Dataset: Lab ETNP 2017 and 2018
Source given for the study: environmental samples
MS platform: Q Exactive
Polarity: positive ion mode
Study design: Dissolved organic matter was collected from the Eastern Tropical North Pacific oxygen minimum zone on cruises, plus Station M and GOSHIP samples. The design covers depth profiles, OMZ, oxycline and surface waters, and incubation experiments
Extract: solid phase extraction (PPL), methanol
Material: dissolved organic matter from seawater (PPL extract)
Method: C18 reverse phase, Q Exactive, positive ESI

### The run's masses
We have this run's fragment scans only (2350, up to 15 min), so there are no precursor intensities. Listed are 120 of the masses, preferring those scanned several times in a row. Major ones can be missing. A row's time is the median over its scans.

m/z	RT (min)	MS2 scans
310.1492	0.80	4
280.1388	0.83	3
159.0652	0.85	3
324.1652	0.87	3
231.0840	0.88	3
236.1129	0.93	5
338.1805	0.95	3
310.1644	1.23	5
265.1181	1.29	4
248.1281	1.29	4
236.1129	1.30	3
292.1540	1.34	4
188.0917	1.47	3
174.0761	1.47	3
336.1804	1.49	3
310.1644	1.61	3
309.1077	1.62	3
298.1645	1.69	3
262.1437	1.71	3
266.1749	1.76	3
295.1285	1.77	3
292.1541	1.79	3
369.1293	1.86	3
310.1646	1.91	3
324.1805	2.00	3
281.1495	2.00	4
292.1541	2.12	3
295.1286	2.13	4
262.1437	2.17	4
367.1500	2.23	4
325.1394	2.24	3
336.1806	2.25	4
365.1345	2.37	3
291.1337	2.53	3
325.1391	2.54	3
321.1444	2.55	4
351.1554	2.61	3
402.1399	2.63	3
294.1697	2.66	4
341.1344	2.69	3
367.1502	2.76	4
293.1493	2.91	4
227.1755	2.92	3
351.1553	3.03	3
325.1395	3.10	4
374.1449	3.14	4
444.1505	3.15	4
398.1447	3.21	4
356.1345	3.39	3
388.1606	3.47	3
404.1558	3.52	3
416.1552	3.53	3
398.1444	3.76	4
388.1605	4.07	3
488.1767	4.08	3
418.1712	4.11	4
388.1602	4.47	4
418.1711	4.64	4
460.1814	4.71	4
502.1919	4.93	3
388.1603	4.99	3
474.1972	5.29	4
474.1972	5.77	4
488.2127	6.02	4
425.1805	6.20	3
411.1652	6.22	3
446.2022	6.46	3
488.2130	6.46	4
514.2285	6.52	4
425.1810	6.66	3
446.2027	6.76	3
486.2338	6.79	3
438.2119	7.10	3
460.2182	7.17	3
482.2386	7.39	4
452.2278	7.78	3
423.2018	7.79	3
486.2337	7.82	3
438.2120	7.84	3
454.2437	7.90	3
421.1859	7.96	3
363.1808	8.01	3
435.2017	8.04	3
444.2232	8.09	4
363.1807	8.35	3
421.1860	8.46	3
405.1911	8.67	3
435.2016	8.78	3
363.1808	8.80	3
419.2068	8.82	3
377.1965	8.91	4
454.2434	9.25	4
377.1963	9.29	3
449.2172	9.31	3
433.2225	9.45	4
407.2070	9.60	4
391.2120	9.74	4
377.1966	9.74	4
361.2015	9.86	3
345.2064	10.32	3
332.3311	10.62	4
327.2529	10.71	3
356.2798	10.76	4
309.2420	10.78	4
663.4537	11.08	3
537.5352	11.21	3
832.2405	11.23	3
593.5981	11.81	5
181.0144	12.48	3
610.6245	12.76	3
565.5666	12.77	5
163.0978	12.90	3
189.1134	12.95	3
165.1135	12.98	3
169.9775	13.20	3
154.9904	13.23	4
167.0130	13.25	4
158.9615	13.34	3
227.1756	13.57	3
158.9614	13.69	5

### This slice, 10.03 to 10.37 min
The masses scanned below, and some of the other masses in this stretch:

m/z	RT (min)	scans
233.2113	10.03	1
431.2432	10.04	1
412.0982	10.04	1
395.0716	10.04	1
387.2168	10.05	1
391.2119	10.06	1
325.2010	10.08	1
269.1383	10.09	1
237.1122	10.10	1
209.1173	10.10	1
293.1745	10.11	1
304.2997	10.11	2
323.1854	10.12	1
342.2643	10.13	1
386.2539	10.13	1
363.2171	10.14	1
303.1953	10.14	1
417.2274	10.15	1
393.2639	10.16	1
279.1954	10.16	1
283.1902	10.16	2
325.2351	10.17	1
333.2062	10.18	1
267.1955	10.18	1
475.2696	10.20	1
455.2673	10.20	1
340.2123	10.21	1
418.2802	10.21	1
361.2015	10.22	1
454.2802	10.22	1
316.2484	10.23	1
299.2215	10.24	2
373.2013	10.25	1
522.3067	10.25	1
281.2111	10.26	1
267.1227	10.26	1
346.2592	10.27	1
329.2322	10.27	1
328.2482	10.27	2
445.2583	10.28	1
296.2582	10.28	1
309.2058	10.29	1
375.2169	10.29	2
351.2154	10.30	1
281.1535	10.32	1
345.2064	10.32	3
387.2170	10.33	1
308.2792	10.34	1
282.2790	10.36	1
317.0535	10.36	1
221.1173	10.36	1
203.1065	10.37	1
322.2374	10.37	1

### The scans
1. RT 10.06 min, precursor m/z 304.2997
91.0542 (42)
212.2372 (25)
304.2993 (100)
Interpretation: Benzododecinium, CCCCCCCCCCCC[N+](C)(C)Cc1ccccc1 or a close isomer (C21H38N, [M]+). Class: Benzene and substituted derivatives.
Assigned peaks: 91.0542 C7H7+ | 212.2372 C14H30N+ | 304.2993 C21H38N+ (precursor)

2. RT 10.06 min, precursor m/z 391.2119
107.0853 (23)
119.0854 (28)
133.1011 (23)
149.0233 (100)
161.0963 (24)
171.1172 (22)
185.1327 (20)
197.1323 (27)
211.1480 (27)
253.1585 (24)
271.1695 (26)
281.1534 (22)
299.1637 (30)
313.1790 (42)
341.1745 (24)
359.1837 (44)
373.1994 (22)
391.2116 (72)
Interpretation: The ion is C22H31O6+.
Assigned peaks: 107.0853 C8H11+ | 119.0854 C9H11+ | 133.1011 C10H13+ | 149.0233 C8H5O3+ | 161.0963 C11H13O+ | 171.1172 C13H15+ | 185.1327 C14H17+ | 197.1323 C15H17+ | 211.1480 C16H19+ | 253.1585 C18H21O+ | 271.1695 C18H23O2+ | 281.1534 C19H21O2+ | 299.1637 C19H23O3+ | 313.1790 C20H25O3+ | 341.1745 C21H25O4+ | 359.1837 C21H27O5+ | 373.1994 C22H29O5+ | 391.2116 C22H31O6+ (precursor)

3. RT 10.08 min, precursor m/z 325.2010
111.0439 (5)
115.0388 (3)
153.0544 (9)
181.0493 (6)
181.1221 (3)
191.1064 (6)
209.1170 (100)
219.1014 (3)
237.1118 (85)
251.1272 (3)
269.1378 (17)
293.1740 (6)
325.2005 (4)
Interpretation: Ion C18H29O5+, likely [M+H]+ of C18H28O5; structure open.
Assigned peaks: 111.0439 C6H7O2+ | 153.0544 C8H9O3+ | 181.0493 C9H9O4+ | 191.1064 C12H15O2+ | 209.1170 C12H17O3+ | 237.1118 C13H17O4+ | 269.1378 C14H21O5+ | 293.1740 C17H25O4+ | 325.2005 C18H29O5+ (precursor)

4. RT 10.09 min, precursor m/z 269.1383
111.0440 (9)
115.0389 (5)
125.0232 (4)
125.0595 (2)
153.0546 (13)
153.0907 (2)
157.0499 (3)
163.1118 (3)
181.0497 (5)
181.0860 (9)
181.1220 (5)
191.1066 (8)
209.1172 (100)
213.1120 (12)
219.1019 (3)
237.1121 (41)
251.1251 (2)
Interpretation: The ion is C14H21O5+.
Assigned peaks: 111.0440 C6H7O2+ | 115.0389 C5H7O3+ | 153.0546 C8H9O3+ | 181.0497 C9H9O4+ | 181.0860 C10H13O3+ | 181.1220 C11H17O2+ | 191.1066 C12H15O2+ | 209.1172 C12H17O3+ | 213.1120 C11H17O4+ | 237.1121 C13H17O4+

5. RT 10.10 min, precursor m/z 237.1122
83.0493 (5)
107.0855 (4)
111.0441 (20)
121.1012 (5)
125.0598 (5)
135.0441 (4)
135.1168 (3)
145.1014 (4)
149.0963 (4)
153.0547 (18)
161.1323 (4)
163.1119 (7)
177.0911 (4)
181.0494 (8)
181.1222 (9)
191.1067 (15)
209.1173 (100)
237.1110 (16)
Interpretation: The ion is C13H17O4+.
Assigned peaks: 83.0493 C5H7O+ | 111.0441 C6H7O2+ | 121.1012 C9H13+ | 125.0598 C7H9O2+ | 145.1014 C11H13+ | 153.0547 C8H9O3+ | 163.1119 C11H15O+ | 181.0494 C9H9O4+ | 181.1222 C11H17O2+ | 191.1067 C12H15O2+ | 209.1173 C12H17O3+ | 237.1110 C13H17O4+ (precursor)

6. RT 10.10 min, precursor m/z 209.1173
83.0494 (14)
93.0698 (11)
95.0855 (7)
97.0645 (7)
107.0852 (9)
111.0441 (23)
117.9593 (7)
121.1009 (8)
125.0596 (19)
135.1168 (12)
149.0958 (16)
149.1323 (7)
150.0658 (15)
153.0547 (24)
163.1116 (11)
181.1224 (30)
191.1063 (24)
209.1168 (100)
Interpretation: The ion is C12H17O3+.
Assigned peaks: 83.0494 C5H7O+ | 93.0698 C7H9+ | 95.0855 C7H11+ | 97.0645 C6H9O+ | 107.0852 C8H11+ | 111.0441 C6H7O2+ | 121.1009 C9H13+ | 125.0596 C7H9O2+ | 135.1168 C10H15+ | 149.0958 C10H13O+ | 153.0547 C8H9O3+ | 163.1116 C11H15O+ | 181.1224 C11H17O2+ | 191.1063 C12H15O2+ | 209.1168 C12H17O3+ (precursor)

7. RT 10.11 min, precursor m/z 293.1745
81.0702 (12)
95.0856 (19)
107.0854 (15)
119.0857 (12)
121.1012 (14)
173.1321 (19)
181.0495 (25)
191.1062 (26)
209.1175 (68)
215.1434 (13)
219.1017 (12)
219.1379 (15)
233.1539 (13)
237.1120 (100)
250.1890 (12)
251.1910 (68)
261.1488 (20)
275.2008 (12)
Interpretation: Ion C17H25O4+, likely [M+H]+ of C17H24O4; structure open.
Assigned peaks: 81.0702 C6H9+ | 95.0856 C7H11+ | 107.0854 C8H11+ | 119.0857 C9H11+ | 121.1012 C9H13+ | 173.1321 C13H17+ | 181.0495 C9H9O4+ | 191.1062 C12H15O2+ | 209.1175 C12H17O3+ | 215.1434 C15H19O+ | 219.1017 C13H15O3+ | 219.1379 C14H19O2+ | 233.1539 C15H21O2+ | 237.1120 C13H17O4+ | 261.1488 C16H21O3+

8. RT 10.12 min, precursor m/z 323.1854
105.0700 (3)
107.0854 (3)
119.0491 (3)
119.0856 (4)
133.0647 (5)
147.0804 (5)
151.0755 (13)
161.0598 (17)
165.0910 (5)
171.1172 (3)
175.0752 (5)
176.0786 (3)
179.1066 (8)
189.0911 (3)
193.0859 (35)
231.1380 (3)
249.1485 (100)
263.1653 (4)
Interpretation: Ion C18H27O5+, likely [M+H]+ of C18H26O5; structure open.
Assigned peaks: 119.0856 C9H11+ | 133.0647 C9H9O+ | 147.0804 C10H11O+ | 151.0755 C9H11O2+ | 161.0598 C10H9O2+ | 165.0910 C10H13O2+ | 175.0752 C11H11O2+ | 179.1066 C11H15O2+ | 193.0859 C11H13O3+ | 249.1485 C15H21O3+

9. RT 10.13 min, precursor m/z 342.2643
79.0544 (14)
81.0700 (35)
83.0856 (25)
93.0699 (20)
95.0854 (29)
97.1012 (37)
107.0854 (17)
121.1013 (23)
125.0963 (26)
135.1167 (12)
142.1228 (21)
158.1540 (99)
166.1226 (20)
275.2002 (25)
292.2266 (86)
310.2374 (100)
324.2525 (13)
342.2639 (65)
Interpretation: The ion is C19H36NO4+.
Assigned peaks: 79.0544 C6H7+ | 81.0700 C6H9+ | 83.0856 C6H11+ | 93.0699 C7H9+ | 95.0854 C7H11+ | 97.1012 C7H13+ | 107.0854 C8H11+ | 121.1013 C9H13+ | 125.0963 C8H13O+ | 135.1167 C10H15+ | 142.1228 C8H16NO+ | 158.1540 C9H20NO+ | 166.1226 C10H16NO+ | 275.2002 C18H27O2+ | 292.2266 C18H30NO2+ | 310.2374 C18H32NO3+ | 324.2525 C19H34NO3+ | 342.2639 C19H36NO4+ (precursor)

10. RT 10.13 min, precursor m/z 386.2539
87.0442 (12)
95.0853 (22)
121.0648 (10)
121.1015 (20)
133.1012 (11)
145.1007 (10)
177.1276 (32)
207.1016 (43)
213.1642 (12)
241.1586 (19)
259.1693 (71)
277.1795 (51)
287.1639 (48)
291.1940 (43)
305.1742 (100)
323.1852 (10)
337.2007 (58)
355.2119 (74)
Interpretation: Ion C20H36NO6+, likely [M+NH4]+ of C20H32O6; structure open.
Assigned peaks: 87.0442 C4H7O2+ | 95.0853 C7H11+ | 121.0648 C8H9O+ | 121.1015 C9H13+ | 133.1012 C10H13+ | 145.1007 C11H13+ | 177.1276 C12H17O+ | 207.1016 C12H15O3+ | 241.1586 C17H21O+ | 259.1693 C17H23O2+ | 277.1795 C17H25O3+ | 287.1639 C18H23O3+ | 291.1940 C18H27O3+ | 305.1742 C18H25O4+ | 323.1852 C18H27O5+ | 337.2007 C19H29O5+ | 355.2119 C19H31O6+

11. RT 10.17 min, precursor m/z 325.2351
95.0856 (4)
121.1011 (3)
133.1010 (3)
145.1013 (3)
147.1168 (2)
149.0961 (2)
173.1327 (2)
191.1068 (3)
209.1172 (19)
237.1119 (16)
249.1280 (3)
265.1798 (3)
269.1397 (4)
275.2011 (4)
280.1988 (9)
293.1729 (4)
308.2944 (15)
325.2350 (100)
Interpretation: By mass alone: 121.1011 C9H13+, 95.0856 C7H11+.

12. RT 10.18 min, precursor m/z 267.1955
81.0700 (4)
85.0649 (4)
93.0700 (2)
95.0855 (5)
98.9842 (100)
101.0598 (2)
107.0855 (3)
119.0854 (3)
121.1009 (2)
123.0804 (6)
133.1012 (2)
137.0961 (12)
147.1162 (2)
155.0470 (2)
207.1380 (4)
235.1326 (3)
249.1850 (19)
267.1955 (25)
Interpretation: Ion C16H27O3+, likely [M+H]+ of C16H26O3; structure open. Much of the strong signal is not assigned to this ion.

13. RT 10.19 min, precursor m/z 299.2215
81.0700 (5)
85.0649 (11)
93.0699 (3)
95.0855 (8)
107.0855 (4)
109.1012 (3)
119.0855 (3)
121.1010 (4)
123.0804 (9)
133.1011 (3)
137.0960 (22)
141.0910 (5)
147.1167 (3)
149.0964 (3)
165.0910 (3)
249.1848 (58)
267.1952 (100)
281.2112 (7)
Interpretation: Ion C17H31O4+, likely [M+H]+ of C17H30O4; structure open.
Assigned peaks: 81.0700 C6H9+ | 85.0649 C5H9O+ | 95.0855 C7H11+ | 121.1010 C9H13+ | 123.0804 C8H11O+ | 137.0960 C9H13O+ | 141.0910 C8H13O2+ | 249.1848 C16H25O2+ | 267.1952 C16H27O3+ | 281.2112 C17H29O3+

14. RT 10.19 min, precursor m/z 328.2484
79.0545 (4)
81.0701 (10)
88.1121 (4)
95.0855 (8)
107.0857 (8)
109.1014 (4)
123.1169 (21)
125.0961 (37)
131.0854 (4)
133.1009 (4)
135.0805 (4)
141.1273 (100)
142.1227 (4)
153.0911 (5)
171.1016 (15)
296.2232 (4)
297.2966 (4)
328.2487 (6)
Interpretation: Ion C18H34NO4+, likely [M+NH4]+ of C18H30O4; structure open.
Assigned peaks: 81.0701 C6H9+ | 95.0855 C7H11+ | 107.0857 C8H11+ | 109.1014 C8H13+ | 123.1169 C9H15+ | 125.0961 C8H13O+ | 131.0854 C10H11+ | 133.1009 C10H13+ | 135.0805 C9H11O+ | 141.1273 C9H17O+ | 153.0911 C9H13O2+ | 171.1016 C9H15O3+ | 328.2487 C18H34NO4+ (precursor)

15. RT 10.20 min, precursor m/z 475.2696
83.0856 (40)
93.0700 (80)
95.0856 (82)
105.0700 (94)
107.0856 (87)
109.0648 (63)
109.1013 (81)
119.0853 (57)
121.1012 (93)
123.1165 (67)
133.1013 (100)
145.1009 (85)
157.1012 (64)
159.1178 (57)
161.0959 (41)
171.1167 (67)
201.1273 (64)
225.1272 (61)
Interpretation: Tentative composition C25H40NaO7+. Another ion of the same compound would help confirm this.
Assigned peaks: 83.0856 C6H11+ | 93.0700 C7H9+ | 95.0856 C7H11+ | 105.0700 C8H9+ | 107.0856 C8H11+ | 109.0648 C7H9O+ | 109.1013 C8H13+ | 119.0853 C9H11+ | 121.1012 C9H13+ | 123.1165 C9H15+ | 133.1013 C10H13+ | 145.1009 C11H13+ | 157.1012 C12H13+ | 159.1178 C12H15+ | 161.0959 C11H13O+ | 171.1167 C13H15+ | 201.1273 C14H17O+ | 225.1272 C16H17O+

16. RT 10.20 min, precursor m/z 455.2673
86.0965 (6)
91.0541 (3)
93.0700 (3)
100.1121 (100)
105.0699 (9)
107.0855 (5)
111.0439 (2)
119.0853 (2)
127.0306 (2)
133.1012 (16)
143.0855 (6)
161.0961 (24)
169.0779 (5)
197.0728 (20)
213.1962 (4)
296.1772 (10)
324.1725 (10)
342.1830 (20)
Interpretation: By mass alone: 143.0855 C11H11+, 133.1012 C10H13+, 105.0699 C8H9+, 100.1121 C6H14N+, 86.0965 C5H12N+.

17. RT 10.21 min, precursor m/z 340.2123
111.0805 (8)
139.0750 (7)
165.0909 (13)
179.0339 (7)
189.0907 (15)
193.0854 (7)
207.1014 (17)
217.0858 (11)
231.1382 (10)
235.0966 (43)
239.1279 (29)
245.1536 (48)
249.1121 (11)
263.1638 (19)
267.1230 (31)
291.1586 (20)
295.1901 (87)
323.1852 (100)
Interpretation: Elutes with scan 8, and the two masses fit one molecule, C18H26O5, as [M+H]+ there and [M+NH4]+ here. That would make the ion C18H30NO5+.
Assigned peaks: 111.0805 C7H11O+ | 139.0750 C8H11O2+ | 165.0909 C10H13O2+ | 179.0339 C9H7O4+ | 193.0854 C11H13O3+ | 207.1014 C12H15O3+ | 231.1382 C15H19O2+ | 239.1279 C13H19O4+ | 245.1536 C16H21O2+ | 263.1638 C16H23O3+ | 267.1230 C14H19O5+ | 291.1586 C17H23O4+ | 295.1901 C17H27O4+ | 323.1852 C18H27O5+

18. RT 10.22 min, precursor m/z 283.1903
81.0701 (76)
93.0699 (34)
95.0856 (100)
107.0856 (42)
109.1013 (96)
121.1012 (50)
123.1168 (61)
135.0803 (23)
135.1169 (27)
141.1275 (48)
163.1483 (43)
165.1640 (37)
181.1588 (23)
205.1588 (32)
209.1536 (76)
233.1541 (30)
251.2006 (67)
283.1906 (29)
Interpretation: The ion is C16H27O4+.
Assigned peaks: 81.0701 C6H9+ | 93.0699 C7H9+ | 95.0856 C7H11+ | 107.0856 C8H11+ | 109.1013 C8H13+ | 121.1012 C9H13+ | 123.1168 C9H15+ | 135.0803 C9H11O+ | 135.1169 C10H15+ | 141.1275 C9H17O+ | 163.1483 C12H19+ | 165.1640 C12H21+ | 181.1588 C12H21O+ | 205.1588 C14H21O+ | 209.1536 C13H21O2+ | 233.1541 C15H21O2+ | 283.1906 C16H27O4+ (precursor)

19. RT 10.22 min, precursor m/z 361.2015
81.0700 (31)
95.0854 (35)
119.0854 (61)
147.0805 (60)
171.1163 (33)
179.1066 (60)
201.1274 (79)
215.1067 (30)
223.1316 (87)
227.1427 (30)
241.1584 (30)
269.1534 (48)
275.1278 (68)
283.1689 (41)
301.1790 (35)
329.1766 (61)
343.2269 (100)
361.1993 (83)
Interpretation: The ion is C21H29O5+.
Assigned peaks: 81.0700 C6H9+ | 95.0854 C7H11+ | 119.0854 C9H11+ | 147.0805 C10H11O+ | 171.1163 C13H15+ | 179.1066 C11H15O2+ | 201.1274 C14H17O+ | 215.1067 C14H15O2+ | 223.1316 C13H19O3+ | 227.1427 C16H19O+ | 241.1584 C17H21O+ | 269.1534 C18H21O2+ | 275.1278 C16H19O4+ | 283.1689 C19H23O2+ | 301.1790 C19H25O3+ | 361.1993 C21H29O5+ (precursor)

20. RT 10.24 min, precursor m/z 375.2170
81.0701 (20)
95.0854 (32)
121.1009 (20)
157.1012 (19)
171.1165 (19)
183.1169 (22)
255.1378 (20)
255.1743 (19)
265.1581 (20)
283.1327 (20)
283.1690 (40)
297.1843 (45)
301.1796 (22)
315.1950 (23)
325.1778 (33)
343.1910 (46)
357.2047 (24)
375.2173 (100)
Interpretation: The ion is C22H31O5+.
Assigned peaks: 81.0701 C6H9+ | 95.0854 C7H11+ | 121.1009 C9H13+ | 157.1012 C12H13+ | 171.1165 C13H15+ | 183.1169 C14H15+ | 255.1378 C17H19O2+ | 255.1743 C18H23O+ | 265.1581 C19H21O+ | 283.1690 C19H23O2+ | 297.1843 C20H25O2+ | 301.1796 C19H25O3+ | 315.1950 C20H27O3+ | 343.1910 C21H27O4+ | 357.2047 C22H29O4+ | 375.2173 C22H31O5+ (precursor)

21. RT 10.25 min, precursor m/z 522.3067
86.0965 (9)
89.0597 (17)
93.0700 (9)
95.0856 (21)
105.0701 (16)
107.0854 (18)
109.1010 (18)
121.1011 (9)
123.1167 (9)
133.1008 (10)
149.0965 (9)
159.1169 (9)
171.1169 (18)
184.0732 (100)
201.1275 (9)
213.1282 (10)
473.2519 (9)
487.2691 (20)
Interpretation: Tentative formulas, best first: C28H44NO8+, score 0.74. Under C28H44NO8+: assigned product ions: 487.2691 C28H39O7+, 473.2519 C27H37O7+, 213.1282 C15H17O+, 201.1275 C14H17O+, 171.1169 C13H15+, 159.1169 C12H15+, 149.0965 C10H13O+, 133.1008 C10H13+, 123.1167 C9H15+, 121.1011 C9H13+, 109.1010 C8H13+, 107.0854 C8H11+, 105.0701 C8H9+, 95.0856 C7H11+, 93.0700 C7H9+. Losses from the precursor: H2O + NH3 to 487.2691.

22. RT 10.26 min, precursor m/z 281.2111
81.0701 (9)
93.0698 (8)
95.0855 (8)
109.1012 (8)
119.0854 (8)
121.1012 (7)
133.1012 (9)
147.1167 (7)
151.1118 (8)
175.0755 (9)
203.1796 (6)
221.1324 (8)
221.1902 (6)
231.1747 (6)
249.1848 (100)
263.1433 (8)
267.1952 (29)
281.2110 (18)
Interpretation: Comes out with scan 13, and the two masses fit one molecule, C17H30O4, as [M+H]+ there and [M+H-H2O]+ here. The ion is then C17H29O3+.
Assigned peaks: 81.0701 C6H9+ | 93.0698 C7H9+ | 95.0855 C7H11+ | 109.1012 C8H13+ | 119.0854 C9H11+ | 121.1012 C9H13+ | 133.1012 C10H13+ | 147.1167 C11H15+ | 151.1118 C10H15O+ | 203.1796 C15H23+ | 221.1902 C15H25O+ | 231.1747 C16H23O+ | 249.1848 C16H25O2+ | 267.1952 C16H27O3+ | 281.2110 C17H29O3+ (precursor)

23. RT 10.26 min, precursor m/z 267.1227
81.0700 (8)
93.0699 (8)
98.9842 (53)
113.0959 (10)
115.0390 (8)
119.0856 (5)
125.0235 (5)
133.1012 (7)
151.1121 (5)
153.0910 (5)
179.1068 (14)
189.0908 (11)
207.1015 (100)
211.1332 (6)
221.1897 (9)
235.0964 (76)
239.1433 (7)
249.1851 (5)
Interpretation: Ion C14H19O5+, likely [M+H]+ of C14H18O5; structure open.
Assigned peaks: 81.0700 C6H9+ | 93.0699 C7H9+ | 113.0959 C7H13O+ | 115.0390 C5H7O3+ | 119.0856 C9H11+ | 125.0235 C6H5O3+ | 133.1012 C10H13+ | 151.1121 C10H15O+ | 153.0910 C9H13O2+ | 179.1068 C11H15O2+ | 189.0908 C12H13O2+ | 207.1015 C12H15O3+ | 211.1332 C12H19O3+ | 235.0964 C13H15O4+

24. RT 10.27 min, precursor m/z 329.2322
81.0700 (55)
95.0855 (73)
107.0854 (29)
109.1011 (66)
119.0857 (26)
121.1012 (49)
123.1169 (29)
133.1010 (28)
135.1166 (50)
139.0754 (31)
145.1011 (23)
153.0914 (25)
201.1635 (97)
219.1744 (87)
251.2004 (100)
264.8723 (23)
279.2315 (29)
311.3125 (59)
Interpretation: Ion C18H33O5+, likely [M+H]+ of C18H32O5; structure open.
Assigned peaks: 81.0700 C6H9+ | 95.0855 C7H11+ | 107.0854 C8H11+ | 109.1011 C8H13+ | 119.0857 C9H11+ | 121.1012 C9H13+ | 123.1169 C9H15+ | 133.1010 C10H13+ | 135.1166 C10H15+ | 139.0754 C8H11O2+ | 145.1011 C11H13+ | 153.0914 C9H13O2+ | 201.1635 C15H21+ | 219.1744 C15H23O+ | 251.2004 C16H27O2+

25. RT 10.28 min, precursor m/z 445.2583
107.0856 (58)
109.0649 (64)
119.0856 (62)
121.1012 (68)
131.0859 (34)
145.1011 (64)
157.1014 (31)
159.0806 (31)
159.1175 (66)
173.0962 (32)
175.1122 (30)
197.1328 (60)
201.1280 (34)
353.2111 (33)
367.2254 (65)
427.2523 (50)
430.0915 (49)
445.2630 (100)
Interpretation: The ion is C26H37O6+.
Assigned peaks: 107.0856 C8H11+ | 109.0649 C7H9O+ | 119.0856 C9H11+ | 121.1012 C9H13+ | 131.0859 C10H11+ | 145.1011 C11H13+ | 157.1014 C12H13+ | 159.0806 C11H11O+ | 159.1175 C12H15+ | 173.0962 C12H13O+ | 175.1122 C12H15O+ | 197.1328 C15H17+ | 201.1280 C14H17O+ | 353.2111 C23H29O3+ | 367.2254 C24H31O3+ | 445.2630 C26H37O6+ (precursor)
Structure candidates for C26H36O6 [M+H]+, most likely first: Preaustinoid B, C=C1C2(C)CC3C4(C)CCC(=O)C(C)(C)C4CCC3(C)C1(C(=O)OC)C(=O)C2(O)C(C)=O 8% | Bufotalin, CC(=O)OC1CC2(O)C3CCC4CC(O)CCC4(C)C3CCC2(C)C1c1ccc(=O)oc1 7% | C=C1CC2C3(C)CCC(=O)C(C)(C)C3CCC2(C)C2(C(=O)OC)C(=O)C(C)OC(=O)C12C 5% | not listed 80%

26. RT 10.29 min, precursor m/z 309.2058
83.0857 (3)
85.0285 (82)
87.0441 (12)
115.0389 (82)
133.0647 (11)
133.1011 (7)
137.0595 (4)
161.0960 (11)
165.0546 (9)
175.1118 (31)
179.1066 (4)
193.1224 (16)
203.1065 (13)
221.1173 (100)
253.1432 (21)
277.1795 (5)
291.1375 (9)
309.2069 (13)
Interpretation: Ion C18H29O4+, likely [M+H]+ of C18H28O4; structure open.
Assigned peaks: 85.0285 C4H5O2+ | 87.0441 C4H7O2+ | 115.0389 C5H7O3+ | 133.0647 C9H9O+ | 133.1011 C10H13+ | 161.0960 C11H13O+ | 165.0546 C9H9O3+ | 175.1118 C12H15O+ | 179.1066 C11H15O2+ | 193.1224 C12H17O2+ | 221.1173 C13H17O3+ | 253.1432 C14H21O4+ | 277.1795 C17H25O3+ | 309.2069 C18H29O4+ (precursor)

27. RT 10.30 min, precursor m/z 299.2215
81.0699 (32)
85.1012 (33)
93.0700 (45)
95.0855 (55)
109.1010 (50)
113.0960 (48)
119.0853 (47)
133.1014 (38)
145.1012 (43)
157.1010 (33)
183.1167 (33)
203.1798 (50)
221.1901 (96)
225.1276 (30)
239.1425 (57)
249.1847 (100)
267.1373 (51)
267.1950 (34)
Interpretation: Ion C17H31O4+, likely [M+H]+ of C17H30O4; structure open.
Assigned peaks: 81.0699 C6H9+ | 85.1012 C6H13+ | 93.0700 C7H9+ | 95.0855 C7H11+ | 109.1010 C8H13+ | 113.0960 C7H13O+ | 119.0853 C9H11+ | 133.1014 C10H13+ | 145.1012 C11H13+ | 157.1010 C12H13+ | 183.1167 C14H15+ | 203.1798 C15H23+ | 221.1901 C15H25O+ | 249.1847 C16H25O2+ | 267.1950 C16H27O3+

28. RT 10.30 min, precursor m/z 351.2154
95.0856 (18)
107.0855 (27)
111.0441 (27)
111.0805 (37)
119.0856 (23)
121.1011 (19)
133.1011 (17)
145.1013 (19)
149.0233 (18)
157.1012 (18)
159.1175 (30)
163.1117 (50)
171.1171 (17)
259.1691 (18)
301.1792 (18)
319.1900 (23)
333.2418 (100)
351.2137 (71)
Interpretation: Comes out with scan 24, and together they fit one molecule, C18H32O5, as [M+H]+ there and [M+Na]+ here. Going by this scan only: Losses from the precursor: CH4O to 319.1900. By mass alone: 171.1171 C13H15+, 159.1175 C12H15+, 157.1012 C12H13+, 145.1013 C11H13+, 133.1011 C10H13+, 121.1011 C9H13+, 119.0856 C9H11+, 111.0805 C7H11O+, 111.0441 C6H7O2+, 107.0855 C8H11+, 95.0856 C7H11+.

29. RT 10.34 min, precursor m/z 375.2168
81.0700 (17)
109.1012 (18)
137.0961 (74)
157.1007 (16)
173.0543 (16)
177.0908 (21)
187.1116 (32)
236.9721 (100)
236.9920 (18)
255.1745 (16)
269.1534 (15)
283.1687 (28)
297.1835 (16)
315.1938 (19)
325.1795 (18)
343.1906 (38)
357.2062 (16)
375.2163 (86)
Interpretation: The ion is C22H31O5+.
Assigned peaks: 81.0700 C6H9+ | 109.1012 C8H13+ | 137.0961 C9H13O+ | 157.1007 C12H13+ | 177.0908 C11H13O2+ | 187.1116 C13H15O+ | 255.1745 C18H23O+ | 269.1534 C18H21O2+ | 283.1687 C19H23O2+ | 297.1835 C20H25O2+ | 315.1938 C20H27O3+ | 325.1795 C21H25O3+ | 343.1906 C21H27O4+ | 357.2062 C22H29O4+ | 375.2163 C22H31O5+ (precursor)

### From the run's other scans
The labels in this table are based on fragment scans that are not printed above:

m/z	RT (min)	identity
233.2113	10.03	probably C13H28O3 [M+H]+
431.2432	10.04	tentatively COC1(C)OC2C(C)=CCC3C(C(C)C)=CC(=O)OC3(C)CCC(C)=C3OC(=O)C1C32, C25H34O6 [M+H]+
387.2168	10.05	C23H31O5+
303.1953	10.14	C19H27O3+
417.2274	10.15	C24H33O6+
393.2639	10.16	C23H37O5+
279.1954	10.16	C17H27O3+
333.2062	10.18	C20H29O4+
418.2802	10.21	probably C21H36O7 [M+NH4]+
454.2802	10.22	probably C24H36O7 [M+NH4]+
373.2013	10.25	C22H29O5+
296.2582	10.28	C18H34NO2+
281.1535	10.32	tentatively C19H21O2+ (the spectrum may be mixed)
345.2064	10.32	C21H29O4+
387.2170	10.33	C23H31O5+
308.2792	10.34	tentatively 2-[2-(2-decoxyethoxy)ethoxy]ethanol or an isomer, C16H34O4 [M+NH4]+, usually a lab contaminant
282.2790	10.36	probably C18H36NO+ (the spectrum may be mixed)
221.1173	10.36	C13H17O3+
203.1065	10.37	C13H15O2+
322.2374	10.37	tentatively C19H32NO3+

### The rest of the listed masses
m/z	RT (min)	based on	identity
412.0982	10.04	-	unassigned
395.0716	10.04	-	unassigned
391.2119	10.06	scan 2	C22H31O6+
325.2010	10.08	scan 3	probably C18H28O5 [M+H]+
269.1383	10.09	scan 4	C14H21O5+
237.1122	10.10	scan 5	C13H17O4+
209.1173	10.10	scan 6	C12H17O3+
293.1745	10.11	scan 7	probably C17H24O4 [M+H]+
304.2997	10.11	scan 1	Benzododecinium or an isomer, C21H38N [M]+, usually a lab contaminant
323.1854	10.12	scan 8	probably C18H26O5 [M+H]+
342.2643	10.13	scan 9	C19H36NO4+
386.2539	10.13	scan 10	probably C20H32O6 [M+NH4]+
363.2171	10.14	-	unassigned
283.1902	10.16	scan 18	C16H27O4+
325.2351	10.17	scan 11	unassigned
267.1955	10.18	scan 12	probably C16H26O3 [M+H]+ (the spectrum may be mixed)
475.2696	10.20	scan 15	tentatively C25H40NaO7+
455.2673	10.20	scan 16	unassigned
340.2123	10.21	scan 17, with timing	probably [M+NH4]+ of the molecule that gives 323.1854 (C18H26O5)
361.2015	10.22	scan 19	C21H29O5+
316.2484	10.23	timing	probably [M+NH4]+ of the molecule that gives 299.2215 (C17H30O4)
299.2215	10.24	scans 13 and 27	probably C17H30O4 [M+H]+
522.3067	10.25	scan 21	unassigned
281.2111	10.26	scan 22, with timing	probably [M+H-H2O]+ of the molecule that gives 299.2215 (C17H30O4)
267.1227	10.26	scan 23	probably C14H18O5 [M+H]+
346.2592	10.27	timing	probably [M+NH4]+ of the molecule that gives 329.2322 (C18H32O5)
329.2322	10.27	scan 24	probably C18H32O5 [M+H]+
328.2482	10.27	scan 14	probably C18H30O4 [M+NH4]+
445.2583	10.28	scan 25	C26H37O6+
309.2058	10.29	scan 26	probably C18H28O4 [M+H]+
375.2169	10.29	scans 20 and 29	C22H31O5+
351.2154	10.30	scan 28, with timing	probably [M+Na]+ of the molecule that gives 329.2322 (C18H32O5)
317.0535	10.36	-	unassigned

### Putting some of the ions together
- At 10.12 min, 2 masses probably come from one molecule, C18H26O5: 323.1854 [M+H]+ and 340.2123 [M+NH4]+.
- At 10.24 min, 3 masses probably come from one molecule, C17H30O4: 299.2215 [M+H]+, 316.2484 [M+NH4]+ and 281.2111 [M+H-H2O]+.
- At 10.27 min, 3 masses probably come from one molecule, C18H32O5: 329.2322 [M+H]+, 351.2154 [M+Na]+ and 346.2592 [M+NH4]+.